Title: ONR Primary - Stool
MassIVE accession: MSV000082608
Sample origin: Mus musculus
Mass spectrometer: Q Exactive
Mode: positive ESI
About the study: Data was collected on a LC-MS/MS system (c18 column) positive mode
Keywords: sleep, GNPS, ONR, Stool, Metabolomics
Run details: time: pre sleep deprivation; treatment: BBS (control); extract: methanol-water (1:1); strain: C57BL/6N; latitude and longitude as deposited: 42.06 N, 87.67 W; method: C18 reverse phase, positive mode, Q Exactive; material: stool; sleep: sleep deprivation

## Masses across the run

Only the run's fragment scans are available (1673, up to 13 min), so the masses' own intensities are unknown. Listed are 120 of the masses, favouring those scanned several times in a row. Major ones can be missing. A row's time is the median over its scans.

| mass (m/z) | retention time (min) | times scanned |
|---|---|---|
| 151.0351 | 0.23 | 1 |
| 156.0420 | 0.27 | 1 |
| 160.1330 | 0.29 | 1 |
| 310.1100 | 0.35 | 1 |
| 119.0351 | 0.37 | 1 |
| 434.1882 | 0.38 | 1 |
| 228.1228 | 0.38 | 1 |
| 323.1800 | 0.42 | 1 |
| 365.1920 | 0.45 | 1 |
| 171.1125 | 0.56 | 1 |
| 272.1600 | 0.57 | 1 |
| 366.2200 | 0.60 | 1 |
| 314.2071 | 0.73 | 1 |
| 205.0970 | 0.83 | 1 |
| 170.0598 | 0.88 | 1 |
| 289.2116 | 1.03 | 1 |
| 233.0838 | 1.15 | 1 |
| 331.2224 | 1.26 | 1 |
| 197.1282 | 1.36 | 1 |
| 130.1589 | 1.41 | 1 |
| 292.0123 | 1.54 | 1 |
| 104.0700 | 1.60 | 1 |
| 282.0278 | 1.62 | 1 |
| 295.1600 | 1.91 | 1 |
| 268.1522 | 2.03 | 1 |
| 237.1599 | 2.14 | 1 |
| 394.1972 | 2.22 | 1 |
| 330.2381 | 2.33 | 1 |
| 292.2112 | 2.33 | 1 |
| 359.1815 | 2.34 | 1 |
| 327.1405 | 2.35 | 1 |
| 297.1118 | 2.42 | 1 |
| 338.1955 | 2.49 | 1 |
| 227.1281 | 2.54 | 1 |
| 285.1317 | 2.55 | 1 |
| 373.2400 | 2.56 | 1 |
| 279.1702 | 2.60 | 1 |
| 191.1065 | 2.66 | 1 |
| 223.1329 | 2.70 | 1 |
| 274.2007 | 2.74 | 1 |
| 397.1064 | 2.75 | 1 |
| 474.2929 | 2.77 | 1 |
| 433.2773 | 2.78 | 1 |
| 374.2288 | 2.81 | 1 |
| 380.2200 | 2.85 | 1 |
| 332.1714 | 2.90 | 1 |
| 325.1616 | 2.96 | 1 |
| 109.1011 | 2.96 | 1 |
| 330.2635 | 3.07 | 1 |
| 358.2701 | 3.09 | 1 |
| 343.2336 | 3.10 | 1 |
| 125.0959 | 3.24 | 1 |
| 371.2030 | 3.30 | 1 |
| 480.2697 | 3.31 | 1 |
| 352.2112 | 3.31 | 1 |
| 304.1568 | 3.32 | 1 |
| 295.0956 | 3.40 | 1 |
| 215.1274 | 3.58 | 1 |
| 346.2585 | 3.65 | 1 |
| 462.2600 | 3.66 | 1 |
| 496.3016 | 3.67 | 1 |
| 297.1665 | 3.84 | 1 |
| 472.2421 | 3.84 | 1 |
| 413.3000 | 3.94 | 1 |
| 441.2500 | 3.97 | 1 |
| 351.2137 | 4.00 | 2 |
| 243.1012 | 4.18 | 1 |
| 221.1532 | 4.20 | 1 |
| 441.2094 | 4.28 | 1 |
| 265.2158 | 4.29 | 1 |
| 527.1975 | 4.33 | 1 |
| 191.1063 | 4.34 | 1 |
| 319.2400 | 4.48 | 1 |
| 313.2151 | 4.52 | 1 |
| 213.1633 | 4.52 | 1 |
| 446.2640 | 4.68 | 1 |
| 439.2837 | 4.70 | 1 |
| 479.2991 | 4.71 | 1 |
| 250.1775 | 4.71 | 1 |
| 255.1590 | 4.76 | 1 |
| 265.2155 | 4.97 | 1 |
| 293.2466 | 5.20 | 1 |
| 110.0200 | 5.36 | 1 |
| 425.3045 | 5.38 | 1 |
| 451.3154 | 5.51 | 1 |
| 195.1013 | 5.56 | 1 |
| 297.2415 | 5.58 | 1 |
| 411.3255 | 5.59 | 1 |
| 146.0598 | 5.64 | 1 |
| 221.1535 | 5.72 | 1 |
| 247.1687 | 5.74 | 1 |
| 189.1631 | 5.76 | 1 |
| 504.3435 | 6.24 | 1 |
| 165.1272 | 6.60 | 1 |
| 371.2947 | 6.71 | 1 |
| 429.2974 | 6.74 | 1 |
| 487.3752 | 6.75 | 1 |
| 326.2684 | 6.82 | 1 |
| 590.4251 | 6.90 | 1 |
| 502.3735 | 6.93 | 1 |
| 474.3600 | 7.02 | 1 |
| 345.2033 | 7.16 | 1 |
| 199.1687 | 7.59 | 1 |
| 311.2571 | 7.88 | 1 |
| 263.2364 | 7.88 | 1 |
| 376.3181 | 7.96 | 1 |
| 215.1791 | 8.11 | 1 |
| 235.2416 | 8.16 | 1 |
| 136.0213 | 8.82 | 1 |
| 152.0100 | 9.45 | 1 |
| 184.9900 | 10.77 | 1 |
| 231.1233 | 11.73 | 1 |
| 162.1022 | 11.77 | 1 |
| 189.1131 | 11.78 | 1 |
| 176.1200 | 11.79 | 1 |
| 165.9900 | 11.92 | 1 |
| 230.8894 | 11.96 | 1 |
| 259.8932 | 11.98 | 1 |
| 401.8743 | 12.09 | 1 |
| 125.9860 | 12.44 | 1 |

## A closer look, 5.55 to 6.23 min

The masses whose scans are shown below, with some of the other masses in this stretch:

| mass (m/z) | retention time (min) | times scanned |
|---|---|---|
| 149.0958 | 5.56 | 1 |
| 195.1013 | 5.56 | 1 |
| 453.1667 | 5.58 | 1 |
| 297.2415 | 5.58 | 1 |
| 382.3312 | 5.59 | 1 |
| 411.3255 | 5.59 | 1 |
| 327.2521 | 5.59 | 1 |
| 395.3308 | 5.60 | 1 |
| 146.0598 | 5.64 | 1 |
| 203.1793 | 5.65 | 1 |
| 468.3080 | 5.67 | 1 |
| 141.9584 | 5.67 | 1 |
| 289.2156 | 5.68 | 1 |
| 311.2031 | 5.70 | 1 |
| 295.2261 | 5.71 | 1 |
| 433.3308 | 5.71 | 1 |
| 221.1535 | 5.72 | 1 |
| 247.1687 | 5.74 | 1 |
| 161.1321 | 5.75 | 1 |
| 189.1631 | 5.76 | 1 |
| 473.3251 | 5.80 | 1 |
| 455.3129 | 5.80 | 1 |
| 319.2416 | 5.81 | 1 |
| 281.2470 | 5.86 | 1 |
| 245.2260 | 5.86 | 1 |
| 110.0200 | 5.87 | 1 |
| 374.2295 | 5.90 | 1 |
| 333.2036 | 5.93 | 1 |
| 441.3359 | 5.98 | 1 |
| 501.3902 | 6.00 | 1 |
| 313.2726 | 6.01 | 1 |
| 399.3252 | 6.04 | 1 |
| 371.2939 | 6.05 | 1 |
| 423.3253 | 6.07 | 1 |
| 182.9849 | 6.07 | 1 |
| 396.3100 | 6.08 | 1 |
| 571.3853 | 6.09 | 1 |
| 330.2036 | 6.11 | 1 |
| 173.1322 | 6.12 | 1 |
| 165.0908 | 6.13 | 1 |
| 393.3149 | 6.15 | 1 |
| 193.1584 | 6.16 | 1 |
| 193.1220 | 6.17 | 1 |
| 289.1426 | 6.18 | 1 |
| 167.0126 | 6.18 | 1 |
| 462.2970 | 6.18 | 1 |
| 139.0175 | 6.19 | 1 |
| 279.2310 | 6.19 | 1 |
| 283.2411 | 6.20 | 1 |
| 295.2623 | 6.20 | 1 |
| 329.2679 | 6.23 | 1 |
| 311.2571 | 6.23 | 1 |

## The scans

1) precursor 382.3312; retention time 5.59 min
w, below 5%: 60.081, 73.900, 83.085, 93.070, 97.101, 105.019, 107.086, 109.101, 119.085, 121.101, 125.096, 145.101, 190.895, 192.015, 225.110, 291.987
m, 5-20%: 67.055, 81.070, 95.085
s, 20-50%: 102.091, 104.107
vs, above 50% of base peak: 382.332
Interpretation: Ion formula C23H44NO3+; adduct and structure open. Estimated probability 1.00.
Assigned peaks: 382.332: C23H44NO3+ (precursor); 145.101: C11H13+; 125.096: C8H13O+; 121.101: C9H13+; 119.085: C9H11+; 109.101: C8H13+; 107.086: C8H11+; 104.107: C5H14NO+; 102.091: C5H12NO+; 97.101: C7H13+; 95.085: C7H11+; 93.070: C7H9+; 83.085: C6H11+; 81.070: C6H9+; 67.055: C5H7+; 60.081: C3H10N+

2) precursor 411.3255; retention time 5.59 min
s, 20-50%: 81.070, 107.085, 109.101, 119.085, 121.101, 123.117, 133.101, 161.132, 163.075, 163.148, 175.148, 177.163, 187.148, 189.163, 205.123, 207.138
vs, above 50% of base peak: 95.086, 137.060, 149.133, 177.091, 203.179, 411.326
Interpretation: Ion formula C28H43O2+; adduct and structure open. Estimated probability 0.99.
Assigned peaks: 411.326: C28H43O2+ (precursor); 207.138: C13H19O2+; 205.123: C13H17O2+; 203.179: C15H23+; 189.163: C14H21+; 187.148: C14H19+; 177.163: C13H21+; 177.091: C11H13O2+; 175.148: C13H19+; 163.148: C12H19+; 163.075: C10H11O2+; 161.132: C12H17+; 149.133: C11H17+; 137.060: C8H9O2+; 133.101: C10H13+; 123.117: C9H15+; 121.101: C9H13+; 119.085: C9H11+; 109.101: C8H13+; 107.085: C8H11+; 95.086: C7H11+; 81.070: C6H9+

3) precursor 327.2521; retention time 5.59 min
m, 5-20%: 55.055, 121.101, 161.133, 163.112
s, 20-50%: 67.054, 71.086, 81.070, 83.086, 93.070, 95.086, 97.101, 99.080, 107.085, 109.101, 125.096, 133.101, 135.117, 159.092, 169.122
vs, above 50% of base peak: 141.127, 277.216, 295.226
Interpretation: Ion formula C19H35O4+; adduct and structure open. This ion alone may not settle the call. Estimated probability 0.95.
Assigned peaks: 295.226: C18H31O3+ (loss of CH4O); 277.216: C18H29O2+; 169.122: C10H17O2+; 163.112: C11H15O+; 161.133: C12H17+; 141.127: C9H17O+; 135.117: C10H15+; 133.101: C10H13+; 125.096: C8H13O+; 121.101: C9H13+; 109.101: C8H13+; 107.085: C8H11+; 99.080: C6H11O+; 97.101: C7H13+; 95.086: C7H11+; 93.070: C7H9+; 83.086: C6H11+; 81.070: C6H9+; 71.086: C5H11+; 67.054: C5H7+; 55.055: C4H7+

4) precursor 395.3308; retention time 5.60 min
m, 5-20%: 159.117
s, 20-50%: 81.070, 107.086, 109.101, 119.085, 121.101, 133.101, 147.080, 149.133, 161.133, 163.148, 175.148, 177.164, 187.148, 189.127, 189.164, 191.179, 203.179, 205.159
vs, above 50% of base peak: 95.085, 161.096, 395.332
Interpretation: Tentative composition C28H43O+. Estimated probability 0.78.
Assigned peaks: 395.332: C28H43O+ (precursor); 205.159: C14H21O+; 203.179: C15H23+; 191.179: C14H23+; 189.164: C14H21+; 189.127: C13H17O+; 187.148: C14H19+; 177.164: C13H21+; 175.148: C13H19+; 163.148: C12H19+; 161.133: C12H17+; 161.096: C11H13O+; 159.117: C12H15+; 149.133: C11H17+; 147.080: C10H11O+; 133.101: C10H13+; 121.101: C9H13+; 119.085: C9H11+; 109.101: C8H13+; 107.086: C8H11+; 95.085: C7H11+; 81.070: C6H9+

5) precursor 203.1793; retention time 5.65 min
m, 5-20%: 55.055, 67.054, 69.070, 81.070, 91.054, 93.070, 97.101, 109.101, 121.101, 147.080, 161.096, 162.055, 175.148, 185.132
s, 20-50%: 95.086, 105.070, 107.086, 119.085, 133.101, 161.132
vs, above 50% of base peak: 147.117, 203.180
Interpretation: Ion formula C15H23+; adduct and structure open. Estimated probability 1.00.
Assigned peaks: 203.180: C15H23+ (precursor); 175.148: C13H19+ (loss of C2H4); 161.132: C12H17+ (loss of C3H6); 147.117: C11H15+ (loss of C4H8); 133.101: C10H13+ (loss of C5H10); 121.101: C9H13+ (loss of C6H10); 119.085: C9H11+ (loss of C6H12); 109.101: C8H13+ (loss of C7H10); 107.086: C8H11+ (loss of C7H12); 105.070: C8H9+ (loss of C7H14); 97.101: C7H13+; 95.086: C7H11+; 93.070: C7H9+; 91.054: C7H7+; 81.070: C6H9+; 69.070: C5H9+; 67.054: C5H7+; 55.055: C4H7+

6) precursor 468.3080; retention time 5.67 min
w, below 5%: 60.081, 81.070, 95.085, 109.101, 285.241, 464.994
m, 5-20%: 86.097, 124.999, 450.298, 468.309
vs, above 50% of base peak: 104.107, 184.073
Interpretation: lysophosphatidylcholine; LPC 14:0; C22H46NO7P; [M+H]+.
Assigned peaks: 468.309: C22H47NO7P+ (precursor); 450.298: C22H45NO6P+ (loss of H2O); 184.073: C5H15NO4P+; 124.999: C2H6O4P+; 104.107: C5H14NO+; 86.097: C5H12N+

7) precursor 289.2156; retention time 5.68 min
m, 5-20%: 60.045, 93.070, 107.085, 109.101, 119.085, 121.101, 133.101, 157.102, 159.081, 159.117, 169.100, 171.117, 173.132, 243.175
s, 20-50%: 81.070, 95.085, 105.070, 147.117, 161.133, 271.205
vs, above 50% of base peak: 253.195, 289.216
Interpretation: Ion formula C19H29O2+; adduct and structure open. Estimated probability 1.00. Class: Steroids and steroid derivatives.
Assigned peaks: 289.216: C19H29O2+ (precursor); 271.205: C19H27O+ (loss of H2O); 253.195: C19H25+ (loss of 2 H2O); 243.175: C17H23O+ (loss of C2H6O); 173.132: C13H17+; 171.117: C13H15+; 161.133: C12H17+; 159.117: C12H15+; 159.081: C11H11O+; 157.102: C12H13+; 147.117: C11H15+; 133.101: C10H13+; 121.101: C9H13+; 119.085: C9H11+; 109.101: C8H13+; 107.085: C8H11+; 105.070: C8H9+; 95.085: C7H11+; 93.070: C7H9+; 81.070: C6H9+

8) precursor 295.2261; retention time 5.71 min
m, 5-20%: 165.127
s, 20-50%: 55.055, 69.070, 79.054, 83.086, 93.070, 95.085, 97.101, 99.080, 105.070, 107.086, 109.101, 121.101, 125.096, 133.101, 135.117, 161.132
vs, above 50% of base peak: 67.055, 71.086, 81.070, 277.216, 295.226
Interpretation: Ion formula C18H31O3+; adduct and structure open. Estimated probability 1.00.
Assigned peaks: 295.226: C18H31O3+ (precursor); 277.216: C18H29O2+ (loss of H2O); 165.127: C11H17O+; 161.132: C12H17+; 135.117: C10H15+; 133.101: C10H13+; 125.096: C8H13O+; 121.101: C9H13+; 109.101: C8H13+; 107.086: C8H11+; 105.070: C8H9+; 99.080: C6H11O+; 97.101: C7H13+; 95.085: C7H11+; 93.070: C7H9+; 83.086: C6H11+; 81.070: C6H9+; 79.054: C6H7+; 71.086: C5H11+; 69.070: C5H9+; 67.055: C5H7+; 55.055: C4H7+

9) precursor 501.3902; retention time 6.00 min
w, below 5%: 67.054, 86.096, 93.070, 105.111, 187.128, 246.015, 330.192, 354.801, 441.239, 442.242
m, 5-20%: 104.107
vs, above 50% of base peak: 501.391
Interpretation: By mass alone: 104.107 C5H14NO+, 93.070 C7H9+, 86.096 C5H12N+, 67.054 C5H7+. Often a marker: 104.107 (choline); isomers are possible.

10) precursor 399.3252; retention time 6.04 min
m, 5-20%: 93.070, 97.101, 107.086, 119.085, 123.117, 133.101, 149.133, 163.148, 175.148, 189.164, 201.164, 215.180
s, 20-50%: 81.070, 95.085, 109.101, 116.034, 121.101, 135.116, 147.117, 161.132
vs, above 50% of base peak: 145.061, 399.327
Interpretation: Ion formula C27H43O2+; adduct and structure open. Estimated probability 1.00. Class: Steroids and steroid derivatives.
Chance of each structure: 3beta,7beta-Dihydroxy-5beta-cholestan-26-oic acid, CC(CCCC(C)C1CCC2C3C(O)CC4CC(O)CCC4(C)C3CCC12C)C(=O)O as [M+H-2H2O]+ (0.11); 3-hydroxy-5-cholestenoic acid, CC(CCCC(C)C1CCC2C3CC=C4CC(O)CCC4(C)C3CCC12C)C(=O)O as [M+H-H2O]+ (0.10); none of these (0.79)
Assigned peaks: 399.327: C27H43O2+ (precursor); 215.180: C16H23+; 201.164: C15H21+; 189.164: C14H21+; 175.148: C13H19+; 163.148: C12H19+; 161.132: C12H17+; 149.133: C11H17+; 147.117: C11H15+; 135.116: C10H15+; 133.101: C10H13+; 123.117: C9H15+; 121.101: C9H13+; 119.085: C9H11+; 109.101: C8H13+; 107.086: C8H11+; 97.101: C7H13+; 95.085: C7H11+; 93.070: C7H9+; 81.070: C6H9+

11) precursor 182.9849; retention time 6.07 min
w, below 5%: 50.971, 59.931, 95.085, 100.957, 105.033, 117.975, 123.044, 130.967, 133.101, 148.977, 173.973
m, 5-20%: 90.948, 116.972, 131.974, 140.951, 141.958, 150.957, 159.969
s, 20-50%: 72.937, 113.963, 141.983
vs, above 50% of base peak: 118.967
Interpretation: Reads as inorganic or metal-containing ion. Estimated probability 0.80.

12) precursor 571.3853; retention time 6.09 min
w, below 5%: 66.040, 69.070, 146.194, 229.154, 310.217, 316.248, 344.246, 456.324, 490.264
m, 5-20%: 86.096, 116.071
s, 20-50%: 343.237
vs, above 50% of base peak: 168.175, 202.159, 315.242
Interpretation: By mass alone: 168.175 C11H22N+, 116.071 C5H10NO2+, 86.096 C5H12N+.

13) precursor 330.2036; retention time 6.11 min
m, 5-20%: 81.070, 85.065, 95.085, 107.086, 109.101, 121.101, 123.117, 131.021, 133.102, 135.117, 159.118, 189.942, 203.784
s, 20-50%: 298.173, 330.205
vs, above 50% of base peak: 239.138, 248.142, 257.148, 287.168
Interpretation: Ion formula C18H29NNaO3+; adduct and structure open. This ion alone may not settle the call.

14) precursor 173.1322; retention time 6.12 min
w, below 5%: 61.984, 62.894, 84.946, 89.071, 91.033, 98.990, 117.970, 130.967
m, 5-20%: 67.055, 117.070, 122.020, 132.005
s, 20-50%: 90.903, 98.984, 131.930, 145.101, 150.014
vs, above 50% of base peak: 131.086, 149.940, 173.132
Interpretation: Tentative composition C13H17+. Much of the strong signal is not assigned to this ion.

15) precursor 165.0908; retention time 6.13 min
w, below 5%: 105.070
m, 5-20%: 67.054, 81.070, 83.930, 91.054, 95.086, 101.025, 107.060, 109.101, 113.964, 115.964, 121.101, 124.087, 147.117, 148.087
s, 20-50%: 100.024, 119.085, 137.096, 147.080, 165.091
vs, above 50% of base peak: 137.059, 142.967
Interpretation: Ion C10H13O2+, likely [M+H]+ of C10H12O2; structure open. Estimated probability 0.80.
Chance of each structure for C10H12O2 [M+H]+: Thymoquinone, CC1=CC(=O)C(C(C)C)=CC1=O (0.26); 3-methyl-6-propan-2-ylcyclohexa-3,5-diene-1,2-dione, CC1=CC=C(C(C)C)C(=O)C1=O (0.09); 2-methyl-6-propan-2-ylcyclohexa-2,5-diene-1,4-dione, CC1=CC(=O)C=C(C(C)C)C1=O (0.07); 2-ethylidene-4-propan-2-ylcyclopent-4-ene-1,3-dione, CC=C1C(=O)C=C(C(C)C)C1=O (0.05); 2,6-dimethyl-2,3-dihydro-1-benzofuran-4-ol, Cc1cc(O)c2c(c1)OC(C)C2 (0.04); none of these (0.49)
Assigned peaks: 165.091: C10H13O2+ (precursor); 147.080: C10H11O+ (loss of H2O); 137.096: C9H13O+ (loss of CO); 137.059: C8H9O2+ (loss of C2H4); 121.101: C9H13+ (loss of CO2); 119.085: C9H11+ (loss of CH2O2); 109.101: C8H13+ (loss of C2O2); 105.070: C8H9+ (loss of C2H4O2); 95.086: C7H11+ (loss of C3H2O2); 91.054: C7H7+ (loss of C3H6O2); 81.070: C6H9+ (loss of C4H4O2); 67.054: C5H7+ (loss of C5H6O2)

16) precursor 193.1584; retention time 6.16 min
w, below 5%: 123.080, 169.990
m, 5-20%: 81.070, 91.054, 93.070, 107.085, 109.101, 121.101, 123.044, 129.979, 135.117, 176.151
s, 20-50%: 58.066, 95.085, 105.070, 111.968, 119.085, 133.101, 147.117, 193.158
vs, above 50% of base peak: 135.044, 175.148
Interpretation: Ion C13H21O+, likely [M+H]+ of C13H20O; structure open. Estimated probability 0.79.
Assigned peaks: 193.158: C13H21O+ (precursor); 175.148: C13H19+ (loss of H2O); 147.117: C11H15+ (loss of C2H6O); 135.117: C10H15+ (loss of C3H6O); 133.101: C10H13+ (loss of C3H8O); 123.080: C8H11O+ (loss of C5H10); 121.101: C9H13+ (loss of C4H8O); 119.085: C9H11+ (loss of C4H10O); 109.101: C8H13+ (loss of C5H8O); 107.085: C8H11+ (loss of C5H10O); 105.070: C8H9+ (loss of C5H12O); 95.085: C7H11+ (loss of C6H10O); 93.070: C7H9+; 91.054: C7H7+; 81.070: C6H9+

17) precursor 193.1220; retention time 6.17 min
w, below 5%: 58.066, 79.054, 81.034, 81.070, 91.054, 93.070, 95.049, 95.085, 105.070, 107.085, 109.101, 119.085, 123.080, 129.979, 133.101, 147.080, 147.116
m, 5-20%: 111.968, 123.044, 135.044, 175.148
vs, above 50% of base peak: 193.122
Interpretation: Ion C12H17O2+, likely [M+H]+ of C12H16O2; structure open. Estimated probability 0.86.
Assigned peaks: 193.122: C12H17O2+ (precursor); 147.116: C11H15+ (loss of CH2O2); 147.080: C10H11O+ (loss of C2H6O); 135.044: C8H7O2+ (loss of C4H10); 133.101: C10H13+ (loss of C2H4O2); 123.080: C8H11O+ (loss of C4H6O); 123.044: C7H7O2+ (loss of C5H10); 119.085: C9H11+ (loss of C3H6O2); 109.101: C8H13+ (loss of C4H4O2); 107.085: C8H11+ (loss of C4H6O2); 105.070: C8H9+ (loss of C4H8O2); 95.085: C7H11+ (loss of C5H6O2); 95.049: C6H7O+ (loss of C6H10O); 93.070: C7H9+; 91.054: C7H7+; 81.070: C6H9+; 81.034: C5H5O+; 79.054: C6H7+

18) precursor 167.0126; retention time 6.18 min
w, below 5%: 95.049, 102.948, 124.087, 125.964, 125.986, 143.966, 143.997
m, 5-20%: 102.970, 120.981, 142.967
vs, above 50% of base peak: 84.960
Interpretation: Reads as inorganic or metal-containing ion. Estimated probability 0.80.

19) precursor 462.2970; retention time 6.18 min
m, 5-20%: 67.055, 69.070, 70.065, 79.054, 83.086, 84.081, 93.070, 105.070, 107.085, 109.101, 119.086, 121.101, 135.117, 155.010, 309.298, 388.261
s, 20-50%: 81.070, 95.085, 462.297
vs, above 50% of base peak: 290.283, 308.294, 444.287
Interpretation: Likely the lipid LPE O-18:3 (C23H44NO6P, [M+H]+). Estimated probability 0.83.
Assigned peaks: 462.297: C23H45NO6P+ (precursor); 444.287: C23H43NO5P+ (loss of H2O); 388.261: C20H39NO4P+ (loss of C3H6O2); 308.294: C20H38NO+; 290.283: C20H36N+; 155.010: C3H8O5P+; 135.117: C10H15+; 121.101: C9H13+; 119.086: C9H11+; 109.101: C8H13+; 107.085: C8H11+; 105.070: C8H9+; 95.085: C7H11+; 93.070: C7H9+; 84.081: C5H10N+; 83.086: C6H11+; 81.070: C6H9+; 79.054: C6H7+; 70.065: C4H8N+; 69.070: C5H9+; 67.055: C5H7+

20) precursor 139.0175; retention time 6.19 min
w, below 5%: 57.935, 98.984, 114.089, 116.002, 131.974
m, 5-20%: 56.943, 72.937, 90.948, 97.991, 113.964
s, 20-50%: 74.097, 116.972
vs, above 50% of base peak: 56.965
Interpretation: Reads as inorganic or metal-containing ion. Estimated probability 0.80.

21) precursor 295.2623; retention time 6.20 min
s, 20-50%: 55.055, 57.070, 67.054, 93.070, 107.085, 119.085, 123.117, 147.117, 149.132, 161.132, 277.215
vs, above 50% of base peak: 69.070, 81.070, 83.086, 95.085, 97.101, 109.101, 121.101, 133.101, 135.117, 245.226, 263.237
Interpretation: Tentatively the lipid FA 18:1;O methyl ester (C19H36O3, [M+H-H2O]+). Estimated probability 0.66.
Assigned peaks: 263.237: C18H31O+ (loss of CH4O); 245.226: C18H29+; 161.132: C12H17+; 149.132: C11H17+; 147.117: C11H15+; 135.117: C10H15+; 133.101: C10H13+; 123.117: C9H15+; 121.101: C9H13+; 119.085: C9H11+; 109.101: C8H13+; 107.085: C8H11+; 97.101: C7H13+; 95.085: C7H11+; 93.070: C7H9+; 83.086: C6H11+; 81.070: C6H9+; 69.070: C5H9+; 67.054: C5H7+; 57.070: C4H9+; 55.055: C4H7+

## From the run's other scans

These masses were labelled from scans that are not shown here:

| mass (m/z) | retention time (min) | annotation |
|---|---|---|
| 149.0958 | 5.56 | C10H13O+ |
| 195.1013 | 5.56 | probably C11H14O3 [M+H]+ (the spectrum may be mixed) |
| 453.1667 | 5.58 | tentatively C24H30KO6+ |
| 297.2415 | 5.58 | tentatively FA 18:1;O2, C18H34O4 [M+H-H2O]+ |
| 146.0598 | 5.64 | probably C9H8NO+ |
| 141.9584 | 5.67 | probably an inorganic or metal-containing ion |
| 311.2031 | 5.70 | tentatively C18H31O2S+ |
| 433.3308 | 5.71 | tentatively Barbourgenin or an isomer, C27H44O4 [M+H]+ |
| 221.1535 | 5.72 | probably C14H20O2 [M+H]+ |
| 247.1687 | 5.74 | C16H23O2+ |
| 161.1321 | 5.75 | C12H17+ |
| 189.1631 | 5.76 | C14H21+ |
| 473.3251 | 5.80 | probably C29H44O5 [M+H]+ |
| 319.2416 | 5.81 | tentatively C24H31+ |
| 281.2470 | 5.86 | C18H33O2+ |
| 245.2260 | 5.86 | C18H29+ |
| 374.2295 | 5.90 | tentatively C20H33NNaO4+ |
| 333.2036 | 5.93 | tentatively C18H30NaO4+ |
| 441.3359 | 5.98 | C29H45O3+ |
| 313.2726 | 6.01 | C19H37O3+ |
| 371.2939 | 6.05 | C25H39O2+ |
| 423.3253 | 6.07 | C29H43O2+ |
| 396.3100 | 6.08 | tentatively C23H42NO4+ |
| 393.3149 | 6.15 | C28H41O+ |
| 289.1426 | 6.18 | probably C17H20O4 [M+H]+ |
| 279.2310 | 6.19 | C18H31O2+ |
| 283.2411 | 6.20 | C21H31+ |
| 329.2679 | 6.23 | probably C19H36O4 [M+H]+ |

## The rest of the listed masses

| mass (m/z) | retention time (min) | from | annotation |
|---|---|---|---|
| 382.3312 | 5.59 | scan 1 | C23H44NO3+ |
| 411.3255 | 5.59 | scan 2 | C28H43O2+ |
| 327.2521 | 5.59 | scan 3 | probably C19H35O4+ |
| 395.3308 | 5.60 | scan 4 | tentatively C28H43O+ |
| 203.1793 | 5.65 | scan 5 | C15H23+ |
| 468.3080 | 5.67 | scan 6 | LPC 14:0, C22H46NO7P [M+H]+ |
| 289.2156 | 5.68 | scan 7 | C19H29O2+ |
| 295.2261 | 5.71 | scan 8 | C18H31O3+ |
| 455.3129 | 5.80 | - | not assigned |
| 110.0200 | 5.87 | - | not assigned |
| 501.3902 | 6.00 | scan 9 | not assigned |
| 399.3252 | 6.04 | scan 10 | C27H43O2+ |
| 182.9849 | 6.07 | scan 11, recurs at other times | probably an inorganic or metal-containing ion (perhaps background, or a peak's tail) |
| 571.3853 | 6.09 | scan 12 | not assigned |
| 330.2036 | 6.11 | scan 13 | probably C18H29NNaO3+ |
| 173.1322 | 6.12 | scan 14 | tentatively C13H17+ (the spectrum may be mixed) |
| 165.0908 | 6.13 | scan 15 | probably C10H12O2 [M+H]+ |
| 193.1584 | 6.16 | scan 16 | probably C13H20O [M+H]+ |
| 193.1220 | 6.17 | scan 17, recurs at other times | probably C12H16O2 [M+H]+ (perhaps background, or a peak's tail) |
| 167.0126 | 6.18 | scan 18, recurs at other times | probably an inorganic or metal-containing ion (perhaps background, or a peak's tail) |
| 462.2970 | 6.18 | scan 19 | likely LPE O-18:3, C23H44NO6P [M+H]+ |
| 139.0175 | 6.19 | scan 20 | probably an inorganic or metal-containing ion |
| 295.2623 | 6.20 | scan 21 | tentatively FA 18:1;O methyl ester, C19H36O3 [M+H-H2O]+ |
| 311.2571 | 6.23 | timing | probably [M+H-H2O]+ of the molecule that gives 329.2679 (C19H36O4) |

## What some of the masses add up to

- At 6.23 min, 2 masses probably come from one molecule, C19H36O4: 329.2679 [M+H]+ and 311.2571 [M+H-H2O]+.